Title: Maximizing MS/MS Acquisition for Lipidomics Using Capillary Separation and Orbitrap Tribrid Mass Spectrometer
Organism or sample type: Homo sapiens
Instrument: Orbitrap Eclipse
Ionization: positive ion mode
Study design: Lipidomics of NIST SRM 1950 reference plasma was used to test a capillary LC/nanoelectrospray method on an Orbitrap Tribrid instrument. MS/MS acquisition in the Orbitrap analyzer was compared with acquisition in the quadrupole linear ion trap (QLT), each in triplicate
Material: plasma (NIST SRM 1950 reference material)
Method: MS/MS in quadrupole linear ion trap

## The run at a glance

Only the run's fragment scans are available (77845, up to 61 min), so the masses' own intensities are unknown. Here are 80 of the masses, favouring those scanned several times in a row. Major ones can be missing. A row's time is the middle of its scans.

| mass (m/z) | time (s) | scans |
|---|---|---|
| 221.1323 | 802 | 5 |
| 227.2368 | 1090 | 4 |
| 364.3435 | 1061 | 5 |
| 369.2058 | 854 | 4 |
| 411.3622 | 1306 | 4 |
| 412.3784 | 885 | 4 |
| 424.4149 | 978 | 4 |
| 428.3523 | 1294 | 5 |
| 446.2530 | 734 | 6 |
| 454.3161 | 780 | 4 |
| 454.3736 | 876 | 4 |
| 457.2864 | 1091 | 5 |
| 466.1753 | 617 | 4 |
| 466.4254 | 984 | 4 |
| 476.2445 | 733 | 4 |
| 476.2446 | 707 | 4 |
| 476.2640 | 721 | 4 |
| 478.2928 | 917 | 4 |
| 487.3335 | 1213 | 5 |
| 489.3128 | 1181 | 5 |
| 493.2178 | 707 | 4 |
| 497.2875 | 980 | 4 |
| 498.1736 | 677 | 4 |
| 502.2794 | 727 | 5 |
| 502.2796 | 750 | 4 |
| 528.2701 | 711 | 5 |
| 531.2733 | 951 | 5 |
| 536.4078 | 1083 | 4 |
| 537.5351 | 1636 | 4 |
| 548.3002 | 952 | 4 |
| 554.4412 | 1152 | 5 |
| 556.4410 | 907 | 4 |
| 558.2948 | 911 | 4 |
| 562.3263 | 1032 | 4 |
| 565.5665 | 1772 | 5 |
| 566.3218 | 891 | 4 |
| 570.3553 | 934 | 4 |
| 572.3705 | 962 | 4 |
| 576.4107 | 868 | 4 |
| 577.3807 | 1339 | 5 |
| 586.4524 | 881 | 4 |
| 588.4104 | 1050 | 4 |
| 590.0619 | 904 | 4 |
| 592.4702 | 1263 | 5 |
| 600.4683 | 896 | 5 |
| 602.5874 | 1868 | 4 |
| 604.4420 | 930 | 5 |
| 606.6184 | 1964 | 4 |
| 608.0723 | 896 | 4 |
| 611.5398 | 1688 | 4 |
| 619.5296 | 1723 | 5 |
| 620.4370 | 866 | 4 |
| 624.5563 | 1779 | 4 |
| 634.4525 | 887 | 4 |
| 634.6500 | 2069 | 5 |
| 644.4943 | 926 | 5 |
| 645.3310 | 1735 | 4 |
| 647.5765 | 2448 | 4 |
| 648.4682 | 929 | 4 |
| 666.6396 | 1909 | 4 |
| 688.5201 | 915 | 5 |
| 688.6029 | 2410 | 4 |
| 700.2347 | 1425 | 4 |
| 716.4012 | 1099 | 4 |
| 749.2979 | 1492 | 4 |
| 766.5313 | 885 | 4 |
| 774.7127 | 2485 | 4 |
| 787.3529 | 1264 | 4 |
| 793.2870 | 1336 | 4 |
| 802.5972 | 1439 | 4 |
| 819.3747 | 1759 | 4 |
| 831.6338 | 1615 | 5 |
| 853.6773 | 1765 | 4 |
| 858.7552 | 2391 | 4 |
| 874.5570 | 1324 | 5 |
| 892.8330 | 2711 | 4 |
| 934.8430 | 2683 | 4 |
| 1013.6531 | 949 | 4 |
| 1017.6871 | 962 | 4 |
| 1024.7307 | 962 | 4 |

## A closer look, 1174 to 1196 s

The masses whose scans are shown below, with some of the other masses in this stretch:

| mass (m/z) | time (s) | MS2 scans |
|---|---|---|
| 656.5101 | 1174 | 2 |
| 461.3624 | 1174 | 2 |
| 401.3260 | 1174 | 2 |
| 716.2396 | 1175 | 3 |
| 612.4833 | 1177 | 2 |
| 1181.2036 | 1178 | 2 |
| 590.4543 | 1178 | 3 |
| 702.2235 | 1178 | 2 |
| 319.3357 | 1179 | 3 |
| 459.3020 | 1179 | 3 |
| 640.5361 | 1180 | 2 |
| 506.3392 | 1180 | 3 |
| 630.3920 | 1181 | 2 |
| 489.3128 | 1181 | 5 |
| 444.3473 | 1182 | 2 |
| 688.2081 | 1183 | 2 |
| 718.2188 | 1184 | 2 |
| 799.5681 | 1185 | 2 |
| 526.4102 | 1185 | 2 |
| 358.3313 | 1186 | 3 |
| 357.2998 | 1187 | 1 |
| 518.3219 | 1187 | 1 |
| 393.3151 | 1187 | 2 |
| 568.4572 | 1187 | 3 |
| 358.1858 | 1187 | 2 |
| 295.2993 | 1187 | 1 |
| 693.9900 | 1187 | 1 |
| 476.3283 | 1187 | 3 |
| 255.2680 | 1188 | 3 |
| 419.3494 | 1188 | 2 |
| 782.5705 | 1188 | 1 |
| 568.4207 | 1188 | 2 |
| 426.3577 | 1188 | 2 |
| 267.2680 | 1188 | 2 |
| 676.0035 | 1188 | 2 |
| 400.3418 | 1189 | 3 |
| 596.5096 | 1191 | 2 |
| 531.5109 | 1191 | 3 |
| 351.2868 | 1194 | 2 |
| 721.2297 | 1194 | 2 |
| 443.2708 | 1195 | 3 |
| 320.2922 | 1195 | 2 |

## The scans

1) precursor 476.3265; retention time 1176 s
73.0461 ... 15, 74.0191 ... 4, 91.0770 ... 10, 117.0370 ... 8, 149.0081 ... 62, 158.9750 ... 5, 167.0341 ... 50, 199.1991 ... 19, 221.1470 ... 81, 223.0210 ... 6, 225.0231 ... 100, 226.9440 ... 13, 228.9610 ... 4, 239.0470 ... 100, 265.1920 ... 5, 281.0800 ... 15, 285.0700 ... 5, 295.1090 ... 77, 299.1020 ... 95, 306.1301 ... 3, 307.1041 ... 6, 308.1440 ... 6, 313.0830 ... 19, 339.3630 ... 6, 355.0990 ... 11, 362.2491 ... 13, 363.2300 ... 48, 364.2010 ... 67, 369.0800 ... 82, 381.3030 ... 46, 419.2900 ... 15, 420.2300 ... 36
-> Likely siloxane background ion. A better scan would help confirm this.

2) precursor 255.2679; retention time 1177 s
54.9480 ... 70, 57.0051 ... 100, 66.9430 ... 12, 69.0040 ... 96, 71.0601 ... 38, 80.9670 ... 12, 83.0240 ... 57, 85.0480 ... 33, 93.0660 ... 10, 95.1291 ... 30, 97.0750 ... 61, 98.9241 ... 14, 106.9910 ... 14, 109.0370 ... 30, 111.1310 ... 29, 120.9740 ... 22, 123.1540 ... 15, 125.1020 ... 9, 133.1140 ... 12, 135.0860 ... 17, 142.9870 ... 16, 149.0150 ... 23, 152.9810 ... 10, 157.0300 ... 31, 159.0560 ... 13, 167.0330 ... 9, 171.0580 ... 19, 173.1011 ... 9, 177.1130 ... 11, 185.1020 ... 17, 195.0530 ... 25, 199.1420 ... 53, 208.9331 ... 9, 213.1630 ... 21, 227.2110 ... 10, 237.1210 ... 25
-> Best ion formula, uncertain: C17H35O+. A better scan would help confirm this. Much of the strong signal is not assigned to this ion.

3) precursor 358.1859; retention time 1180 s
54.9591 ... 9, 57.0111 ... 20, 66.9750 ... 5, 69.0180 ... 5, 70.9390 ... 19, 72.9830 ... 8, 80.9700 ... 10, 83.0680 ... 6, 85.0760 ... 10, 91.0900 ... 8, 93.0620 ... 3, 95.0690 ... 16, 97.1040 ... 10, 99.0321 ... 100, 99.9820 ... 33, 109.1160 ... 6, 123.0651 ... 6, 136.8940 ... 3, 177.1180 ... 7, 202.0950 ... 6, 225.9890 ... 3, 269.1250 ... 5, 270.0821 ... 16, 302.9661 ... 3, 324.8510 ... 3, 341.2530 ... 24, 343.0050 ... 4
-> Best ion formula, uncertain: C17H28NO7+. A better scan would help confirm this. Much of the strong signal is not assigned to this ion.

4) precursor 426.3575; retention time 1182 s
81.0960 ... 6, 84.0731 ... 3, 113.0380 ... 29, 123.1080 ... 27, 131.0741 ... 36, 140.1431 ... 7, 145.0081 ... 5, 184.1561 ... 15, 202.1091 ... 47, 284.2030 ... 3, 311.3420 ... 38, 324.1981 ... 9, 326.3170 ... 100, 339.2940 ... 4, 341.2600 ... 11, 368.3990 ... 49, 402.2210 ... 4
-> Best ion formula, uncertain: C25H48NO4+.

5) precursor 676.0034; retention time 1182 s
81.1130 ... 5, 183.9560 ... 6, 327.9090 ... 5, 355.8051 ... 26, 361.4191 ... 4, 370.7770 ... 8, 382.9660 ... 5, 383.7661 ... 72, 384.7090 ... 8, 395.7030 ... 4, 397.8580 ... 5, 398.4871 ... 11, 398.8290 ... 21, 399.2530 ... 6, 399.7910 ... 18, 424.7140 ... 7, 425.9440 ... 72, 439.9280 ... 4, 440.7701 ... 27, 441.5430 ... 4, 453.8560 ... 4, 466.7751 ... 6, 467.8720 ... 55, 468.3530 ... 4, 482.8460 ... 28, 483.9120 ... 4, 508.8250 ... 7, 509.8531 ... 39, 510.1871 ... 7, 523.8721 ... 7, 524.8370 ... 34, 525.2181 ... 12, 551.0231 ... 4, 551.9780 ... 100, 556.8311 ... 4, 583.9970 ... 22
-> Likely inorganic or metal-containing ion.

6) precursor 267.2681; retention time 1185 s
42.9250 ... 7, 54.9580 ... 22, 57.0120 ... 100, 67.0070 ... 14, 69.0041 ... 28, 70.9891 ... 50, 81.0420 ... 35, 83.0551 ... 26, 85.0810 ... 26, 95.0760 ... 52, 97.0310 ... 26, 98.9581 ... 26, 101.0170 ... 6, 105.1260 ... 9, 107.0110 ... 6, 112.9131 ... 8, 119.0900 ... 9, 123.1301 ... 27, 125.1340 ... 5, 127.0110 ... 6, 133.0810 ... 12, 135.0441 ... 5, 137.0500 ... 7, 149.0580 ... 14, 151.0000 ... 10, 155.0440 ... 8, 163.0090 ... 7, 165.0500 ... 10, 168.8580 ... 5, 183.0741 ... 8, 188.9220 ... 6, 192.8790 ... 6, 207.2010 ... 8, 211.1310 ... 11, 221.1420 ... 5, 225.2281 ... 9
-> Ion formula C18H35O+; adduct and structure open. A better scan would help confirm this. Much of the strong signal is not assigned to this ion.

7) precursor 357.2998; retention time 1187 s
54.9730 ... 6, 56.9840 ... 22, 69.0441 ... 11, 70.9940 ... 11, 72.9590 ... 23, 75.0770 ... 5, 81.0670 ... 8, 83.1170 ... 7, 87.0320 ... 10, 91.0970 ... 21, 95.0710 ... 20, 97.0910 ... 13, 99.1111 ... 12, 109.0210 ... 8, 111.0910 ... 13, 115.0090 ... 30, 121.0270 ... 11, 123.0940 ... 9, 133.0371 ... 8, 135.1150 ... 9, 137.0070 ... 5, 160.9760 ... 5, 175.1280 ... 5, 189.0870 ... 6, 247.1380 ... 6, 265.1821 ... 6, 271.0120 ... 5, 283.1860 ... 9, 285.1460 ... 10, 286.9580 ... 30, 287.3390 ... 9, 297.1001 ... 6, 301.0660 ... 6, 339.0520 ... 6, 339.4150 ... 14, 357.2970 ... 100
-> No confident formula. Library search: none.

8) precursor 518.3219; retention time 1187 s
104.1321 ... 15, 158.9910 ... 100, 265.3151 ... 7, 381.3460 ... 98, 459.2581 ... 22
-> Best ion formula, uncertain: C24H50NNaO7P+. This ion alone may not settle the call.

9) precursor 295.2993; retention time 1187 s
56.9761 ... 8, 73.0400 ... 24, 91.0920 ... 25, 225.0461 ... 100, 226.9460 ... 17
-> Best ion formula, uncertain: C20H39O+. This ion alone may not settle the call. Much of the strong signal is not assigned to this ion.

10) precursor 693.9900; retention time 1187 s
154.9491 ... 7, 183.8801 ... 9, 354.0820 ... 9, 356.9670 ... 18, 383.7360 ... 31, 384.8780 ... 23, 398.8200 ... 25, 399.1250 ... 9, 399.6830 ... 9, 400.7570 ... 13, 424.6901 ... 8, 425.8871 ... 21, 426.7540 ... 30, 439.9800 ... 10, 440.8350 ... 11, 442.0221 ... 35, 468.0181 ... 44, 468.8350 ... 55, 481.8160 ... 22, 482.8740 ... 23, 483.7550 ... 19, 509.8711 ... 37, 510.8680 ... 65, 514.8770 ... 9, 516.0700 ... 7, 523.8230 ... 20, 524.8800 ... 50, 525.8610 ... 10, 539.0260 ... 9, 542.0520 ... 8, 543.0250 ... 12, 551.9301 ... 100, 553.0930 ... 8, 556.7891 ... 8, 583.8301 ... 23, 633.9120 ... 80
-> Likely inorganic or metal-containing ion.

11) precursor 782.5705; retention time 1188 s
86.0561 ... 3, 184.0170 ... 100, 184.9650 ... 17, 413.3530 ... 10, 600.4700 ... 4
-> Best ion formula, uncertain: C44H81NO8P+.

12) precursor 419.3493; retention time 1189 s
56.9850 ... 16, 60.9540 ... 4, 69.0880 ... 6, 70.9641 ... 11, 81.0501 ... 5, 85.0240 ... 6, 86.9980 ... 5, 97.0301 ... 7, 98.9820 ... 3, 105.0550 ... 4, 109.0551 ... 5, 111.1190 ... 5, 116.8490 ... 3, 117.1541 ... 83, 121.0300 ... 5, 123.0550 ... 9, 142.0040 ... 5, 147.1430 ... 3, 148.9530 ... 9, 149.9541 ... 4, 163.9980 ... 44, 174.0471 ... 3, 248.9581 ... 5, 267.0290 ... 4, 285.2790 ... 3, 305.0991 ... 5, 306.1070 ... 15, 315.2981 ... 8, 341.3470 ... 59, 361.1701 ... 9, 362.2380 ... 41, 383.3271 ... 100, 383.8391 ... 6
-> Losses from the precursor: 2 H2O to 383.3271. No confident formula. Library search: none.

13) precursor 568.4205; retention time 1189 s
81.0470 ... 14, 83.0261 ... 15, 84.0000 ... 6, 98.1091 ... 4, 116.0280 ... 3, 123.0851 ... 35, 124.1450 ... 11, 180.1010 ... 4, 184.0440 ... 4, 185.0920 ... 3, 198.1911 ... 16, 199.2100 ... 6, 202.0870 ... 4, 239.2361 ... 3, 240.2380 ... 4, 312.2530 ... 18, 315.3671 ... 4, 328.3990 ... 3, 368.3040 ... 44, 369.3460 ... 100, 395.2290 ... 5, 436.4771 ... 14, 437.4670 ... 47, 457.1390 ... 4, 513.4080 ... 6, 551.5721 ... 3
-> Best ion formula, uncertain: C32H58NO7+. A better scan would help confirm this.

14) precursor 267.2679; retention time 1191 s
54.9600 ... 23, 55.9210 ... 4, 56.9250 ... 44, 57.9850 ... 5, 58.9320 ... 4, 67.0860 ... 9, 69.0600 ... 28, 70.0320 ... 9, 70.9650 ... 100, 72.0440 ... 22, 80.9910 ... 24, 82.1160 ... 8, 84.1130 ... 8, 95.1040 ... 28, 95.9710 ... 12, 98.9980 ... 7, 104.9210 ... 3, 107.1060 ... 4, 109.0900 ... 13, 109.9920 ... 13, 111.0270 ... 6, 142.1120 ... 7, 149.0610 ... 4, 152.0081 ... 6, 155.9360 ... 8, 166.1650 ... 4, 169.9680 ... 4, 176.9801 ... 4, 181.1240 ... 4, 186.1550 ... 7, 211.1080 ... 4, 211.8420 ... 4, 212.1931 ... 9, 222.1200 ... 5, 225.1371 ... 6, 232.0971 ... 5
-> Ion formula C18H35O+; adduct and structure open. A better scan would help confirm this. Much of the strong signal is not assigned to this ion.

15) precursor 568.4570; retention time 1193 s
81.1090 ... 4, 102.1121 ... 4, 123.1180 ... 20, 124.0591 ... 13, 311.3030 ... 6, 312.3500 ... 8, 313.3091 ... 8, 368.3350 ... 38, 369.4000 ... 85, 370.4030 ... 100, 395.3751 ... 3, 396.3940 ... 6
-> Best ion formula, uncertain: C33H62NO6+. A better scan would help confirm this.

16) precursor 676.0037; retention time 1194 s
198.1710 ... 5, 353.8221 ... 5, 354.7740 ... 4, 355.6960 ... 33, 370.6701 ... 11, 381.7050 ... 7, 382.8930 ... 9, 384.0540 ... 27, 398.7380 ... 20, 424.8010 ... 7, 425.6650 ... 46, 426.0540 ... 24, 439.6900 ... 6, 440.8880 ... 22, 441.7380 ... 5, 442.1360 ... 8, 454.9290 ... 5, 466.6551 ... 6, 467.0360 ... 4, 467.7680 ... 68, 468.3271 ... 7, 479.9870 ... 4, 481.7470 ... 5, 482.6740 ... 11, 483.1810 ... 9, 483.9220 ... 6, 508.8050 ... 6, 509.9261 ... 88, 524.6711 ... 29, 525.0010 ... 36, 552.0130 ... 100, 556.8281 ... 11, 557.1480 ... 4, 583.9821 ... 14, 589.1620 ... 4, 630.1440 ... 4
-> Likely inorganic or metal-containing ion.

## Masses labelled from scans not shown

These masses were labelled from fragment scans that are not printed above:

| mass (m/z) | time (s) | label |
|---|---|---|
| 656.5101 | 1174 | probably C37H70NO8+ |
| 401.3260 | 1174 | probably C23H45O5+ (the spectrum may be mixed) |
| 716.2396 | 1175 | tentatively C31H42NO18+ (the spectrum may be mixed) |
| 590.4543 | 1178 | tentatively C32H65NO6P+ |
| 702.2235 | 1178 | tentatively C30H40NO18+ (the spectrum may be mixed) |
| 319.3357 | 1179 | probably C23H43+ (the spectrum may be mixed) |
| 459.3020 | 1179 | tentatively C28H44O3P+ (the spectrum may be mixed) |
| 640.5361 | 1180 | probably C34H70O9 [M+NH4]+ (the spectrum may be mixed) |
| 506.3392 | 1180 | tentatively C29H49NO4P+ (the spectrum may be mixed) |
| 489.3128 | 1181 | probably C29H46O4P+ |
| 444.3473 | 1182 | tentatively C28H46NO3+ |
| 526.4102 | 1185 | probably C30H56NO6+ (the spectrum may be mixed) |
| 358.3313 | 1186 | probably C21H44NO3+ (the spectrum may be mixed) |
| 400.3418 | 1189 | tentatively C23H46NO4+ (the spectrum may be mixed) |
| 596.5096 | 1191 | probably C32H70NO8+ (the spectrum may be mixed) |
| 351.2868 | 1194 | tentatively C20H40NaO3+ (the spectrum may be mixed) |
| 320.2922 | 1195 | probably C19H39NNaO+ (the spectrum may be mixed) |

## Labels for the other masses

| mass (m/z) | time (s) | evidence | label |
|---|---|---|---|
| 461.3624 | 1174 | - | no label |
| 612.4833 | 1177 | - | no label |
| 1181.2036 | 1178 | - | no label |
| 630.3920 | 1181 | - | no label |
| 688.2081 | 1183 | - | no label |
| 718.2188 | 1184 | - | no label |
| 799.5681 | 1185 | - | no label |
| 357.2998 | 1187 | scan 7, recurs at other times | no label (perhaps background, or a peak's tail) |
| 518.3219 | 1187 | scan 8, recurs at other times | tentatively C24H50NNaO7P+ (perhaps background, or a peak's tail) |
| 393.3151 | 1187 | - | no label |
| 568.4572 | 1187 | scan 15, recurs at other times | tentatively C33H62NO6+ (perhaps background, or a peak's tail) |
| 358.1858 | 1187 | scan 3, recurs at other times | tentatively C17H28NO7+ (the spectrum may be mixed) (perhaps background, or a peak's tail) |
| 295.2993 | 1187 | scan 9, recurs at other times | tentatively C20H39O+ (the spectrum may be mixed) (perhaps background, or a peak's tail) |
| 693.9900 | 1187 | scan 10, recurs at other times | probably an inorganic or metal-containing ion (perhaps background, or a peak's tail) |
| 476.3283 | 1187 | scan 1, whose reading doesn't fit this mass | no label |
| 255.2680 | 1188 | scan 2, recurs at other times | tentatively C17H35O+ (the spectrum may be mixed) (perhaps background, or a peak's tail) |
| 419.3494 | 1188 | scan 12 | no label |
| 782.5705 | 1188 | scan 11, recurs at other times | tentatively C44H81NO8P+ (perhaps background, or a peak's tail) |
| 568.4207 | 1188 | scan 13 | tentatively C32H58NO7+ |
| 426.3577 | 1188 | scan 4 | tentatively C25H48NO4+ |
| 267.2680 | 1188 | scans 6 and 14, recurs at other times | probably C18H35O+ (the spectrum may be mixed) (perhaps background, or a peak's tail) |
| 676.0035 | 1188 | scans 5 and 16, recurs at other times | probably an inorganic or metal-containing ion (perhaps background, or a peak's tail) |
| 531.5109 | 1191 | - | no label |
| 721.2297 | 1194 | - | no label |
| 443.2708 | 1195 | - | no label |